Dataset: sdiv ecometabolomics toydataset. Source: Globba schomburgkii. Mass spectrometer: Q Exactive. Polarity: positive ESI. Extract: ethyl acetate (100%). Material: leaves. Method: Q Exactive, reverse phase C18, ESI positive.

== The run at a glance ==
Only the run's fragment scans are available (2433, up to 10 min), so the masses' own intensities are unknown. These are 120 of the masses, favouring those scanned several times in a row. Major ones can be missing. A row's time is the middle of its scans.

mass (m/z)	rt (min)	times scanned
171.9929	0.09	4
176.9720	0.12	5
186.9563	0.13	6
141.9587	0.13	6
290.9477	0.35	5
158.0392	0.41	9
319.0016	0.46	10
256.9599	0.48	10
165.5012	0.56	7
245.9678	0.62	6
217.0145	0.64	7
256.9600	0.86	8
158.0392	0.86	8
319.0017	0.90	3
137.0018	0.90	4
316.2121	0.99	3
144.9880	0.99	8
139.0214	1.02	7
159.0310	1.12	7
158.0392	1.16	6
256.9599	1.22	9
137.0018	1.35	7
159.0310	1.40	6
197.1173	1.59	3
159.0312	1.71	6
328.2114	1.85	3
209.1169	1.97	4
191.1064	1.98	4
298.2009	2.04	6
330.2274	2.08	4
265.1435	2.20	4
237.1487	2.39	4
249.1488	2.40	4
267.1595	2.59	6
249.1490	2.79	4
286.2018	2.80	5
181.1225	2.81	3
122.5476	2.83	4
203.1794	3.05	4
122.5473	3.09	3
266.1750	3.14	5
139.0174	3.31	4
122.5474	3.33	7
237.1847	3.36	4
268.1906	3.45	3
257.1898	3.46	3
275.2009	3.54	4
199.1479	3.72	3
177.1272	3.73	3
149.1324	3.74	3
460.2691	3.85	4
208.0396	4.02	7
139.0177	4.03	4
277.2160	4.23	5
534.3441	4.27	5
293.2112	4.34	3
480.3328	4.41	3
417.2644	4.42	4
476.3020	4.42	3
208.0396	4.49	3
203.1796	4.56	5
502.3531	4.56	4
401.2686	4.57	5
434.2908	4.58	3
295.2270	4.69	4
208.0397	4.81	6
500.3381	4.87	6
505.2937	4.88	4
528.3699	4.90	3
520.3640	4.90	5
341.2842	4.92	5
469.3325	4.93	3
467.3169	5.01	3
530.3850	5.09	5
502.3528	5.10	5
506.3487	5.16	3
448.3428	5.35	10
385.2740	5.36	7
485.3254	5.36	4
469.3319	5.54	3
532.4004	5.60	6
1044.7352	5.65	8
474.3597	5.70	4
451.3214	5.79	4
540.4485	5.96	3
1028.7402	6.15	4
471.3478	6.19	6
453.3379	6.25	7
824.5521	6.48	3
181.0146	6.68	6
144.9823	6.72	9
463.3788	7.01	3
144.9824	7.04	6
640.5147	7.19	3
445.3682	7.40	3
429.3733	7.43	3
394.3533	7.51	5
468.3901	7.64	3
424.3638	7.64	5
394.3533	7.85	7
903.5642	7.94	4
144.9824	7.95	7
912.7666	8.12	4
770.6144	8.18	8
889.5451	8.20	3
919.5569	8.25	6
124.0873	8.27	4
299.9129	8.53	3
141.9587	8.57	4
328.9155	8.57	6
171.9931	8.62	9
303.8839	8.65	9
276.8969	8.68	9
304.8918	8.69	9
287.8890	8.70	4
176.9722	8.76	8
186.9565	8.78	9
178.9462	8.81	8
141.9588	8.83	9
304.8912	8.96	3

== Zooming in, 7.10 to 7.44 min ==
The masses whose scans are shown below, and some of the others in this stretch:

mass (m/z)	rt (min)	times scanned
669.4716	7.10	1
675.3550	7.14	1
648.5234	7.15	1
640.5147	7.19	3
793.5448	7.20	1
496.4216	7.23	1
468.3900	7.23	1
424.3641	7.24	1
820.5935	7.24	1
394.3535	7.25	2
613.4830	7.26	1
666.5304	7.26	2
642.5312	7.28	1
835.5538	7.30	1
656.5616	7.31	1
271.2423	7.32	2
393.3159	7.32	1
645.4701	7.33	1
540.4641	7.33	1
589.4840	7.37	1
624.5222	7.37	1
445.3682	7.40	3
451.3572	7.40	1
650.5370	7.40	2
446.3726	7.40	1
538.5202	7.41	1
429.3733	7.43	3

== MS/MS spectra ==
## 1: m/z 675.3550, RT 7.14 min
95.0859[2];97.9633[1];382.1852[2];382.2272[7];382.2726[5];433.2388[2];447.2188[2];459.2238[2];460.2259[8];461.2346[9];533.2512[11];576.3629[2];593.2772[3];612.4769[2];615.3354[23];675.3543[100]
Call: Neutral losses: C2H4O2 to 615.3354. By mass alone: 95.0859 C7H11+.

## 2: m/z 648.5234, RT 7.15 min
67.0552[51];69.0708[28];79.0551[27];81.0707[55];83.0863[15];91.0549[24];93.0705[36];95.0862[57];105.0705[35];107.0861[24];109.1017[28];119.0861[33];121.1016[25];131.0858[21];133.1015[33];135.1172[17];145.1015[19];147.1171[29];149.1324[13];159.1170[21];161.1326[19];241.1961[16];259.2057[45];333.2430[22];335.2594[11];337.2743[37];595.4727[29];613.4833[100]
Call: Tentative composition C39H70NO6+.
Assigned peaks: 67.0552 = C5H7+ | 69.0708 = C5H9+ | 79.0551 = C6H7+ | 81.0707 = C6H9+ | 83.0863 = C6H11+ | 91.0549 = C7H7+ | 93.0705 = C7H9+ | 95.0862 = C7H11+ | 105.0705 = C8H9+ | 107.0861 = C8H11+ | 109.1017 = C8H13+ | 119.0861 = C9H11+ | 121.1016 = C9H13+ | 131.0858 = C10H11+ | 133.1015 = C10H13+ | 135.1172 = C10H15+ | 145.1015 = C11H13+ | 147.1171 = C11H15+ | 149.1324 = C11H17+ | 159.1170 = C12H15+ | 161.1326 = C12H17+ | 241.1961 = C18H25+ | 259.2057 = C18H27O+ | 333.2430 = C21H33O3+ | 335.2594 = C21H35O3+ | 337.2743 = C21H37O3+ | 595.4727 = C39H63O4+ (loss of 2 H2O + NH3) | 613.4833 = C39H65O5+ (loss of H2O + NH3)

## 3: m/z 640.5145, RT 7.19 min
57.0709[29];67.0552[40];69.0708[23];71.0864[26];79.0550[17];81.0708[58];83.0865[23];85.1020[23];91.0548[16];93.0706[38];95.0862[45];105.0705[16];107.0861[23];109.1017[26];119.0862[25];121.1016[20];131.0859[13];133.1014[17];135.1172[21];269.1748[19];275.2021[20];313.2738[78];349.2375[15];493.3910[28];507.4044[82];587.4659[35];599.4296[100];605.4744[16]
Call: Likely formula C37H66O7 ([M+NH4]+, ion C37H70NO7+).
Assigned peaks: 57.0709 = C4H9+ | 67.0552 = C5H7+ | 69.0708 = C5H9+ | 71.0864 = C5H11+ | 79.0550 = C6H7+ | 81.0708 = C6H9+ | 83.0865 = C6H11+ | 85.1020 = C6H13+ | 91.0548 = C7H7+ | 93.0706 = C7H9+ | 95.0862 = C7H11+ | 105.0705 = C8H9+ | 107.0861 = C8H11+ | 109.1017 = C8H13+ | 119.0862 = C9H11+ | 121.1016 = C9H13+ | 131.0859 = C10H11+ | 133.1014 = C10H13+ | 135.1172 = C10H15+ | 269.1748 = C15H25O4+ | 275.2021 = C18H27O2+ | 313.2738 = C19H37O3+ | 349.2375 = C21H33O4+ | 493.3910 = C30H53O5+ (loss of C7H17NO2) | 507.4044 = C31H55O5+ (loss of C6H15NO2) | 587.4659 = C37H63O5+ (loss of 2 H2O + NH3) | 605.4744 = C37H65O6+ (loss of H2O + NH3)

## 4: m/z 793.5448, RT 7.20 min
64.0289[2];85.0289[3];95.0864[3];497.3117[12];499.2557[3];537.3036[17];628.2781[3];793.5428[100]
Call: By mass alone: 95.0864 C7H11+, 85.0289 C4H5O2+.

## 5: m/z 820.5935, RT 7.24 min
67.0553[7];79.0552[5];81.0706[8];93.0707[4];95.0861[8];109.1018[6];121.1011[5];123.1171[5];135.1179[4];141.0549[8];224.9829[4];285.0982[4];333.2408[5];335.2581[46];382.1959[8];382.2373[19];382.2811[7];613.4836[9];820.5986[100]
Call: By mass alone: 135.1179 C10H15+, 123.1171 C9H15+, 121.1011 C9H13+, 109.1018 C8H13+, 95.0861 C7H11+, 93.0707 C7H9+, 81.0706 C6H9+, 79.0552 C6H7+, 67.0553 C5H7+.

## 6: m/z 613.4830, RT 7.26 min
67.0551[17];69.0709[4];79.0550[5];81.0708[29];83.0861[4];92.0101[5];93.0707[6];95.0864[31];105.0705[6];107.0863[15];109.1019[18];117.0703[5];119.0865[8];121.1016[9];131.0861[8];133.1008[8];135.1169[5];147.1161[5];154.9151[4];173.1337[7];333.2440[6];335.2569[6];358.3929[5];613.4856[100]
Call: The ion is C39H65O5+. Class: Glycerolipids.
Assigned peaks: 67.0551 = C5H7+ | 69.0709 = C5H9+ | 79.0550 = C6H7+ | 81.0708 = C6H9+ | 83.0861 = C6H11+ | 93.0707 = C7H9+ | 95.0864 = C7H11+ | 105.0705 = C8H9+ | 107.0863 = C8H11+ | 109.1019 = C8H13+ | 117.0703 = C9H9+ | 119.0865 = C9H11+ | 121.1016 = C9H13+ | 131.0861 = C10H11+ | 133.1008 = C10H13+ | 135.1169 = C10H15+ | 147.1161 = C11H15+ | 173.1337 = C13H17+ | 333.2440 = C21H33O3+ | 335.2569 = C21H35O3+ | 613.4856 = C39H65O5+ precursor

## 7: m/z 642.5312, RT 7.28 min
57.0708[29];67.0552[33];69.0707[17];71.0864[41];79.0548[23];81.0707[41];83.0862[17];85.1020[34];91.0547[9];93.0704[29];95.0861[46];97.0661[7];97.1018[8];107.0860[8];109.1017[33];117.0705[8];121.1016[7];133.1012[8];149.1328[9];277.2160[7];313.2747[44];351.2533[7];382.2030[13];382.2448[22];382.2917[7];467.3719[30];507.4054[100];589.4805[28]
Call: Tentative composition C37H72NO7+. This ion alone may not settle the call.
Assigned peaks: 57.0708 = C4H9+ | 67.0552 = C5H7+ | 69.0707 = C5H9+ | 71.0864 = C5H11+ | 79.0548 = C6H7+ | 81.0707 = C6H9+ | 83.0862 = C6H11+ | 85.1020 = C6H13+ | 91.0547 = C7H7+ | 93.0704 = C7H9+ | 95.0861 = C7H11+ | 97.0661 = C6H9O+ | 97.1018 = C7H13+ | 107.0860 = C8H11+ | 109.1017 = C8H13+ | 117.0705 = C9H9+ | 121.1016 = C9H13+ | 133.1012 = C10H13+ | 149.1328 = C11H17+ | 277.2160 = C18H29O2+ | 313.2747 = C19H37O3+ | 351.2533 = C21H35O4+ | 467.3719 = C28H51O5+ (loss of C9H21NO2) | 589.4805 = C37H65O5+ (loss of 2 H2O + NH3)

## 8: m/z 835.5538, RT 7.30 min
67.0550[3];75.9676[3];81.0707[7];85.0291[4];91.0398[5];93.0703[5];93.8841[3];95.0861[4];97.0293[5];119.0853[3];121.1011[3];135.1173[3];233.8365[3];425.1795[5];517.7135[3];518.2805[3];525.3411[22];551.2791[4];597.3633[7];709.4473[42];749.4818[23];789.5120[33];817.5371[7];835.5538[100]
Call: Tentative composition C42H79N2O14+.
Assigned peaks: 67.0550 = C5H7+ | 81.0707 = C6H9+ | 85.0291 = C4H5O2+ | 91.0398 = C3H7O3+ | 93.0703 = C7H9+ | 95.0861 = C7H11+ | 97.0293 = C5H5O2+ | 119.0853 = C9H11+ | 121.1011 = C9H13+ | 135.1173 = C10H15+ | 518.2805 = C21H44NO13+ | 551.2791 = C24H43N2O12+ | 597.3633 = C27H53N2O12+ | 709.4473 = C34H65N2O13+ (loss of C8H14O) | 789.5120 = C40H73N2O13+ (loss of C2H6O) | 835.5538 = C42H79N2O14+ precursor

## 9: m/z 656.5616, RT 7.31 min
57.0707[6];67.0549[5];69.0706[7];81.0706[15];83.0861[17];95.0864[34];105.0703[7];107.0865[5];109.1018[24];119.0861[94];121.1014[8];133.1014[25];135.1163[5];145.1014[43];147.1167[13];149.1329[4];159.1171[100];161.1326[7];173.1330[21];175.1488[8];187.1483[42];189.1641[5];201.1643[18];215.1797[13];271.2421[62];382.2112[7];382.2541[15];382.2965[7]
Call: Tentative composition C42H74NO4+.
Assigned peaks: 57.0707 = C4H9+ | 67.0549 = C5H7+ | 69.0706 = C5H9+ | 81.0706 = C6H9+ | 83.0861 = C6H11+ | 95.0864 = C7H11+ | 105.0703 = C8H9+ | 107.0865 = C8H11+ | 109.1018 = C8H13+ | 119.0861 = C9H11+ | 121.1014 = C9H13+ | 133.1014 = C10H13+ | 135.1163 = C10H15+ | 145.1014 = C11H13+ | 147.1167 = C11H15+ | 149.1329 = C11H17+ | 159.1171 = C12H15+ | 161.1326 = C12H17+ | 173.1330 = C13H17+ | 175.1488 = C13H19+ | 187.1483 = C14H19+ | 189.1641 = C14H21+ | 201.1643 = C15H21+ | 215.1797 = C16H23+ | 271.2421 = C20H31+ | 382.2965 = C22H40NO4+

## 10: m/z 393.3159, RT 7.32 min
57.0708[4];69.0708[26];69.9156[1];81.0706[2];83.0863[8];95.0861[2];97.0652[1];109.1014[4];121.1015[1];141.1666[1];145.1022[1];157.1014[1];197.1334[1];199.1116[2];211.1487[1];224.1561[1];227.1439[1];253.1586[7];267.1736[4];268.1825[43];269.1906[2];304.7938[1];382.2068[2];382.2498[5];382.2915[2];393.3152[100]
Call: The ion is C28H41O+.
Assigned peaks: 57.0708 = C4H9+ | 69.0708 = C5H9+ | 81.0706 = C6H9+ | 83.0863 = C6H11+ | 95.0861 = C7H11+ | 109.1014 = C8H13+ | 253.1586 = C18H21O+ (loss of C10H20) | 267.1736 = C19H23O+ (loss of C9H18) | 268.1825 = C19H24O+• | 269.1906 = C19H25O+ (loss of C9H16) | 393.3152 = C28H41O+ precursor
Ranked candidates for C28H40O [M+H]+: 0.10 CC(C)C(C)C=CC(C)C1CC=C2C3=C(CCC21C)C1(C)CCC(=O)C=C1CC3 (in silico) | 0.90 not listed

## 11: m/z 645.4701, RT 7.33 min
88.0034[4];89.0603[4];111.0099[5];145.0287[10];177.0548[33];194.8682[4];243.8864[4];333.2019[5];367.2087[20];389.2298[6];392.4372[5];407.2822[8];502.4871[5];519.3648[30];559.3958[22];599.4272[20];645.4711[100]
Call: Likely formula C37H66O7 ([M+Na]+, ion C37H66NaO7+). This scan alone may not settle the call.
Assigned peaks: 145.0287 = C9H5O2+ | 177.0548 = C10H9O3+ | 333.2019 = C18H30NaO4+ | 367.2087 = C18H32NaO6+ | 389.2298 = C21H34NaO5+ | 407.2822 = C24H39O5+ | 519.3648 = C29H52NaO6+ (loss of C8H14O) | 559.3958 = C32H56NaO6+ (loss of C5H10O) | 599.4272 = C35H60NaO6+ (loss of C2H6O) | 645.4711 = C37H66NaO7+ precursor
Ranked candidates for C37H66O7 [M+Na]+: 0.14 Bullatacin, CCCCCCCCCCC(O)C1CCC(C2CCC(C(O)CCCCCCCCCCC(O)CC3=CC(C)OC3=O)O2)O1 | 0.08 Squamocin, CCCCCCC(O)CCCC(O)C1CCC(C2CCC(C(O)CCCCCCCCCCCCC3=CC(C)OC3=O)O2)O1 | 0.08 Bullatacinone, CCCCCCCCCCC(O)C1CCC(C2CCC(C(O)CCCCCCCCCCC3CC(CC(C)=O)C(=O)O3)O2)O1 | 0.07 Squamostatin-D, CCCCCCCCCCC(O)C1CCC(C(O)CCC(O)C2CCC(CCCCCCCCCC3=CC(C)OC3=O)O2)O1 | 0.03 gigantetronenin, CCCCCCCCCCCCC=CCCC(O)C(O)CCC(O)C1CCC(CCCCCC(O)CC2=CC(C)OC2=O)O1 | 0.60 not listed

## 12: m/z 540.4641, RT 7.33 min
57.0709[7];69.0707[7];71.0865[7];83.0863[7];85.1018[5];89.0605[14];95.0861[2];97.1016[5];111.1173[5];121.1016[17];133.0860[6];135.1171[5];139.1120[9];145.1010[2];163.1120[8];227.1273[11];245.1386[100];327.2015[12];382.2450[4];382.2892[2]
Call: Candidate ion formulas, none certain: C32H62NO5+ 0.76. Under C32H62NO5+: assigned ions: 245.1386 C12H21O5+, 227.1273 C12H19O4+, 163.1120 C11H15O+, 139.1120 C9H15O+, 135.1171 C10H15+, 121.1016 C9H13+, 111.1173 C8H15+, 97.1016 C7H13+, 85.1018 C6H13+, 83.0863 C6H11+, 71.0865 C5H11+, 69.0707 C5H9+, 57.0709 C4H9+.

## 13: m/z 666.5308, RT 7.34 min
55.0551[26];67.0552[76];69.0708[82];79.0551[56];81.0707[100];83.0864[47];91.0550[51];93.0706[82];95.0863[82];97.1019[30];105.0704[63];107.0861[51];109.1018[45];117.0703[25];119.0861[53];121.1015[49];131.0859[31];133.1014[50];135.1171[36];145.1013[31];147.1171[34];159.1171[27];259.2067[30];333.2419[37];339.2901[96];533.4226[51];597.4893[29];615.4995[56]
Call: Tentative composition C39H72NO7+.
Assigned peaks: 55.0551 = C4H7+ | 67.0552 = C5H7+ | 69.0708 = C5H9+ | 79.0551 = C6H7+ | 81.0707 = C6H9+ | 83.0864 = C6H11+ | 91.0550 = C7H7+ | 93.0706 = C7H9+ | 95.0863 = C7H11+ | 97.1019 = C7H13+ | 105.0704 = C8H9+ | 107.0861 = C8H11+ | 109.1018 = C8H13+ | 117.0703 = C9H9+ | 119.0861 = C9H11+ | 121.1015 = C9H13+ | 131.0859 = C10H11+ | 133.1014 = C10H13+ | 135.1171 = C10H15+ | 145.1013 = C11H13+ | 147.1171 = C11H15+ | 159.1171 = C12H15+ | 259.2067 = C18H27O+ | 333.2419 = C21H33O3+ | 339.2901 = C21H39O3+ | 533.4226 = C33H57O5+ (loss of C6H15NO2)

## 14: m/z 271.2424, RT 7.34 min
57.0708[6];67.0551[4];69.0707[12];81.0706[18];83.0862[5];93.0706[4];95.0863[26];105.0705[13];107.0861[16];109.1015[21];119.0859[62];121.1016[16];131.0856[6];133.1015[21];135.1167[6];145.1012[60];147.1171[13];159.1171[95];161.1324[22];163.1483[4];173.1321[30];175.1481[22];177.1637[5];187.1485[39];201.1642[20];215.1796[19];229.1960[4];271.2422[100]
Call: The ion is C20H31+.
Assigned peaks: 57.0708 = C4H9+ | 69.0707 = C5H9+ | 81.0706 = C6H9+ (loss of C14H22) | 83.0862 = C6H11+ (loss of C14H20) | 93.0706 = C7H9+ (loss of C13H22) | 95.0863 = C7H11+ (loss of C13H20) | 105.0705 = C8H9+ (loss of C12H22) | 107.0861 = C8H11+ (loss of C12H20) | 109.1015 = C8H13+ (loss of C12H18) | 119.0859 = C9H11+ (loss of C11H20) | 121.1016 = C9H13+ (loss of C11H18) | 131.0856 = C10H11+ (loss of C10H20) | 133.1015 = C10H13+ (loss of C10H18) | 135.1167 = C10H15+ (loss of C10H16) | 145.1012 = C11H13+ (loss of C9H18) | 147.1171 = C11H15+ (loss of C9H16) | 159.1171 = C12H15+ (loss of C8H16) | 161.1324 = C12H17+ (loss of C8H14) | 163.1483 = C12H19+ (loss of C8H12) | 173.1321 = C13H17+ (loss of C7H14) | 175.1481 = C13H19+ (loss of C7H12) | 177.1637 = C13H21+ (loss of C7H10) | 187.1485 = C14H19+ (loss of C6H12) | 201.1642 = C15H21+ (loss of C5H10) | 215.1796 = C16H23+ (loss of C4H8) | 229.1960 = C17H25+ (loss of C3H6) | 271.2422 = C20H31+ precursor

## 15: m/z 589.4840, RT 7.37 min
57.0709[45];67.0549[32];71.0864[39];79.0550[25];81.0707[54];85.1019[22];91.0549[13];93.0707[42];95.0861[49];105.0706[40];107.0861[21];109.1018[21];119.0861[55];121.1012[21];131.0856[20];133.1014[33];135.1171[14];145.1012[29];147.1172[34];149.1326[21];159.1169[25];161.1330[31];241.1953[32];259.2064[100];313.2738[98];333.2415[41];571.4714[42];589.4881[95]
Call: The ion is C37H65O5+.
Assigned peaks: 57.0709 = C4H9+ | 67.0549 = C5H7+ | 71.0864 = C5H11+ | 79.0550 = C6H7+ | 81.0707 = C6H9+ | 85.1019 = C6H13+ | 91.0549 = C7H7+ | 93.0707 = C7H9+ | 95.0861 = C7H11+ | 105.0706 = C8H9+ | 107.0861 = C8H11+ | 109.1018 = C8H13+ | 119.0861 = C9H11+ | 121.1012 = C9H13+ | 131.0856 = C10H11+ | 133.1014 = C10H13+ | 135.1171 = C10H15+ | 145.1012 = C11H13+ | 147.1172 = C11H15+ | 149.1326 = C11H17+ | 159.1169 = C12H15+ | 161.1330 = C12H17+ | 241.1953 = C18H25+ | 259.2064 = C18H27O+ | 313.2738 = C19H37O3+ | 333.2415 = C21H33O3+ | 571.4714 = C37H63O4+ (loss of H2O) | 589.4881 = C37H65O5+ precursor

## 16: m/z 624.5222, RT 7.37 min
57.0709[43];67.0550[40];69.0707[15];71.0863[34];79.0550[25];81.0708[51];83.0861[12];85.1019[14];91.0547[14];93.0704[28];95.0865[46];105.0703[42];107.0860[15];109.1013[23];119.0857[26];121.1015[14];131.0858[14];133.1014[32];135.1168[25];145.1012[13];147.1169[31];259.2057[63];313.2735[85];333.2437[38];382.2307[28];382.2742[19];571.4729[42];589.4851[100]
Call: Tentative composition C37H70NO6+.
Assigned peaks: 57.0709 = C4H9+ | 67.0550 = C5H7+ | 69.0707 = C5H9+ | 71.0863 = C5H11+ | 79.0550 = C6H7+ | 81.0708 = C6H9+ | 83.0861 = C6H11+ | 85.1019 = C6H13+ | 91.0547 = C7H7+ | 93.0704 = C7H9+ | 95.0865 = C7H11+ | 105.0703 = C8H9+ | 107.0860 = C8H11+ | 109.1013 = C8H13+ | 119.0857 = C9H11+ | 121.1015 = C9H13+ | 131.0858 = C10H11+ | 133.1014 = C10H13+ | 135.1168 = C10H15+ | 145.1012 = C11H13+ | 147.1169 = C11H15+ | 259.2057 = C18H27O+ | 313.2735 = C19H37O3+ | 333.2437 = C21H33O3+ | 382.2742 = C22H38O5+• | 571.4729 = C37H63O4+ (loss of 2 H2O + NH3) | 589.4851 = C37H65O5+ (loss of H2O + NH3)

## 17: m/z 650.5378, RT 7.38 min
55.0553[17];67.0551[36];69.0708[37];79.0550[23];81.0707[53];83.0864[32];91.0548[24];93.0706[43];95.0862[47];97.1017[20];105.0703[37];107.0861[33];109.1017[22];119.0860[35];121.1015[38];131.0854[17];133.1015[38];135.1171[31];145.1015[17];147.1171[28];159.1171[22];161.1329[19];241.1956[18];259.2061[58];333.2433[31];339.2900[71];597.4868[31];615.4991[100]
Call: Tentative composition C39H72NO6+.
Assigned peaks: 55.0553 = C4H7+ | 67.0551 = C5H7+ | 69.0708 = C5H9+ | 79.0550 = C6H7+ | 81.0707 = C6H9+ | 83.0864 = C6H11+ | 91.0548 = C7H7+ | 93.0706 = C7H9+ | 95.0862 = C7H11+ | 97.1017 = C7H13+ | 105.0703 = C8H9+ | 107.0861 = C8H11+ | 109.1017 = C8H13+ | 119.0860 = C9H11+ | 121.1015 = C9H13+ | 131.0854 = C10H11+ | 133.1015 = C10H13+ | 135.1171 = C10H15+ | 145.1015 = C11H13+ | 147.1171 = C11H15+ | 159.1171 = C12H15+ | 161.1329 = C12H17+ | 241.1956 = C18H25+ | 259.2061 = C18H27O+ | 333.2433 = C21H33O3+ | 339.2900 = C21H39O3+ | 597.4868 = C39H65O4+ (loss of 2 H2O + NH3) | 615.4991 = C39H67O5+ (loss of H2O + NH3)

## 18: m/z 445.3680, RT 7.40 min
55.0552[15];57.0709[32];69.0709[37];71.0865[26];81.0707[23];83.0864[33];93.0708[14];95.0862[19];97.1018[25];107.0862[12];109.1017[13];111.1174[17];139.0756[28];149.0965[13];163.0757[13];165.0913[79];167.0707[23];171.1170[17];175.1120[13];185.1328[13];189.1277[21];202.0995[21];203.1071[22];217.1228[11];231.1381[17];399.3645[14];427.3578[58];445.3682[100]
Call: The ion is C29H49O3+.
Assigned peaks: 55.0552 = C4H7+ | 57.0709 = C4H9+ | 69.0709 = C5H9+ | 71.0865 = C5H11+ | 81.0707 = C6H9+ | 83.0864 = C6H11+ | 93.0708 = C7H9+ | 95.0862 = C7H11+ | 97.1018 = C7H13+ | 107.0862 = C8H11+ | 109.1017 = C8H13+ | 111.1174 = C8H15+ | 139.0756 = C8H11O2+ | 149.0965 = C10H13O+ | 163.0757 = C10H11O2+ | 165.0913 = C10H13O2+ | 167.0707 = C9H11O3+ | 171.1170 = C13H15+ | 175.1120 = C12H15O+ | 185.1328 = C14H17+ | 189.1277 = C13H17O+ | 202.0995 = C13H14O2+• | 203.1071 = C13H15O2+ | 217.1228 = C14H17O2+ | 231.1381 = C15H19O2+ | 399.3645 = C28H47O+ (loss of CH2O2) | 427.3578 = C29H47O2+ (loss of H2O) | 445.3682 = C29H49O3+ precursor

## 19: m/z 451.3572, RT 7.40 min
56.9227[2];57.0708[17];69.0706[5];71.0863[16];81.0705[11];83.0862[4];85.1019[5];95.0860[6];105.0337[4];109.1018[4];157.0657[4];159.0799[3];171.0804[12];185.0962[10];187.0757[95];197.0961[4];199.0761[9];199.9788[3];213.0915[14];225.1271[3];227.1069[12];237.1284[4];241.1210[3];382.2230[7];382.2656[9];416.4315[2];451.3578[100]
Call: [M+H]+ of C31H46O2; a weak lead is Phylloquinone, CC(=CCC1=C(C)C(=O)c2ccccc2C1=O)CCCC(C)CCCC(C)CCCC(C)C or something close to it.
Assigned peaks: 57.0708 = C4H9+ | 69.0706 = C5H9+ | 71.0863 = C5H11+ | 81.0705 = C6H9+ | 85.1019 = C6H13+ | 95.0860 = C7H11+ | 109.1018 = C8H13+ | 157.0657 = C11H9O+ | 171.0804 = C12H11O+ | 185.0962 = C13H13O+ | 187.0757 = C12H11O2+ | 197.0961 = C14H13O+ | 199.0761 = C13H11O2+ | 213.0915 = C14H13O2+ | 227.1069 = C15H15O2+ | 451.3578 = C31H47O2+ precursor

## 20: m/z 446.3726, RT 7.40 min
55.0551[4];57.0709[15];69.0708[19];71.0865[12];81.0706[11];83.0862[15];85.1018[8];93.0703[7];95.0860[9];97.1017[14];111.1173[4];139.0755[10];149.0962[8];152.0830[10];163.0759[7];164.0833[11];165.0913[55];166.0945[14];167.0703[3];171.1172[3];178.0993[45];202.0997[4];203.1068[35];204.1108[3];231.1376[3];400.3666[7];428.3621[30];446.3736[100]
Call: Neutral losses: H2O to 428.3621, CH2O2 to 400.3666. By mass alone: 171.1172 C13H15+, 111.1173 C8H15+, 97.1017 C7H13+, 95.0860 C7H11+, 93.0703 C7H9+, 85.1018 C6H13+, 83.0862 C6H11+, 81.0706 C6H9+, 71.0865 C5H11+, 69.0708 C5H9+, 57.0709 C4H9+, 55.0551 C4H7+. Candidate ion formulas, none certain: C27H48N3O2+ 0.46.

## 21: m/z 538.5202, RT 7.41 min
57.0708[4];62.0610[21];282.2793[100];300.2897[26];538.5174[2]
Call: Likely formula C34H67NO3 ([M+H]+, ion C34H68NO3+).
Assigned peaks: 57.0708 = C4H9+ | 62.0610 = C2H8NO+ | 282.2793 = C18H36NO+ | 300.2897 = C18H38NO2+ | 538.5174 = C34H68NO3+ precursor
Ranked candidates for C34H67NO3 [M+H]+: 0.28 2-(hexadecanoylamino)ethyl hexadecanoate, CCCCCCCCCCCCCCCC(=O)NCCOC(=O)CCCCCCCCCCCCCCC | 0.18 N-hexadecanoyl-N-(2-hydroxyethyl)hexadecanamide, CCCCCCCCCCCCCCCC(=O)N(CCO)C(=O)CCCCCCCCCCCCCCC | 0.04 2-(2-heptylnonanoylamino)ethyl 2-hexyldecanoate, CCCCCCCCC(CCCCCC)C(=O)OCCNC(=O)C(CCCCCCC)CCCCCCC | 0.50 not listed

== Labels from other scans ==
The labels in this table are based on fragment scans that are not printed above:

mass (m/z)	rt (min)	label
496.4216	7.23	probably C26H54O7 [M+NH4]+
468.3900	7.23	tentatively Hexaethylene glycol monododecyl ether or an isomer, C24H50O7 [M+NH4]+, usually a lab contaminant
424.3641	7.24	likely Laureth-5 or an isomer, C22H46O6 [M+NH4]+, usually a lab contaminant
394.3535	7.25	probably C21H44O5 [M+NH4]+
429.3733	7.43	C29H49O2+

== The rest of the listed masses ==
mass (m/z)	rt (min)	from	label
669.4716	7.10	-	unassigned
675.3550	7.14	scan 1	unassigned
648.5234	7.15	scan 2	tentatively C39H70NO6+
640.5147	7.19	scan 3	probably C37H66O7 [M+NH4]+
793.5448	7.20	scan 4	unassigned
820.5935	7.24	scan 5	unassigned
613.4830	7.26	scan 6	C39H65O5+
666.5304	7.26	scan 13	tentatively C39H72NO7+
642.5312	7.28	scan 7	tentatively C37H72NO7+
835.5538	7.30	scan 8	tentatively C42H79N2O14+
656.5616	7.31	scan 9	tentatively C42H74NO4+
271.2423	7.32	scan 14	C20H31+
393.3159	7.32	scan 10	C28H41O+
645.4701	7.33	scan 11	probably C37H66O7 [M+Na]+
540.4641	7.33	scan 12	unassigned
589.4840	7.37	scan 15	C37H65O5+
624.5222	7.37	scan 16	tentatively C37H70NO6+
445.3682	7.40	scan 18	C29H49O3+
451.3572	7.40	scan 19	tentatively Phylloquinone or an isomer, C31H46O2 [M+H]+
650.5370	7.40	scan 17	tentatively C39H72NO6+
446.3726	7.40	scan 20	unassigned
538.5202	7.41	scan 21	probably C34H67NO3 [M+H]+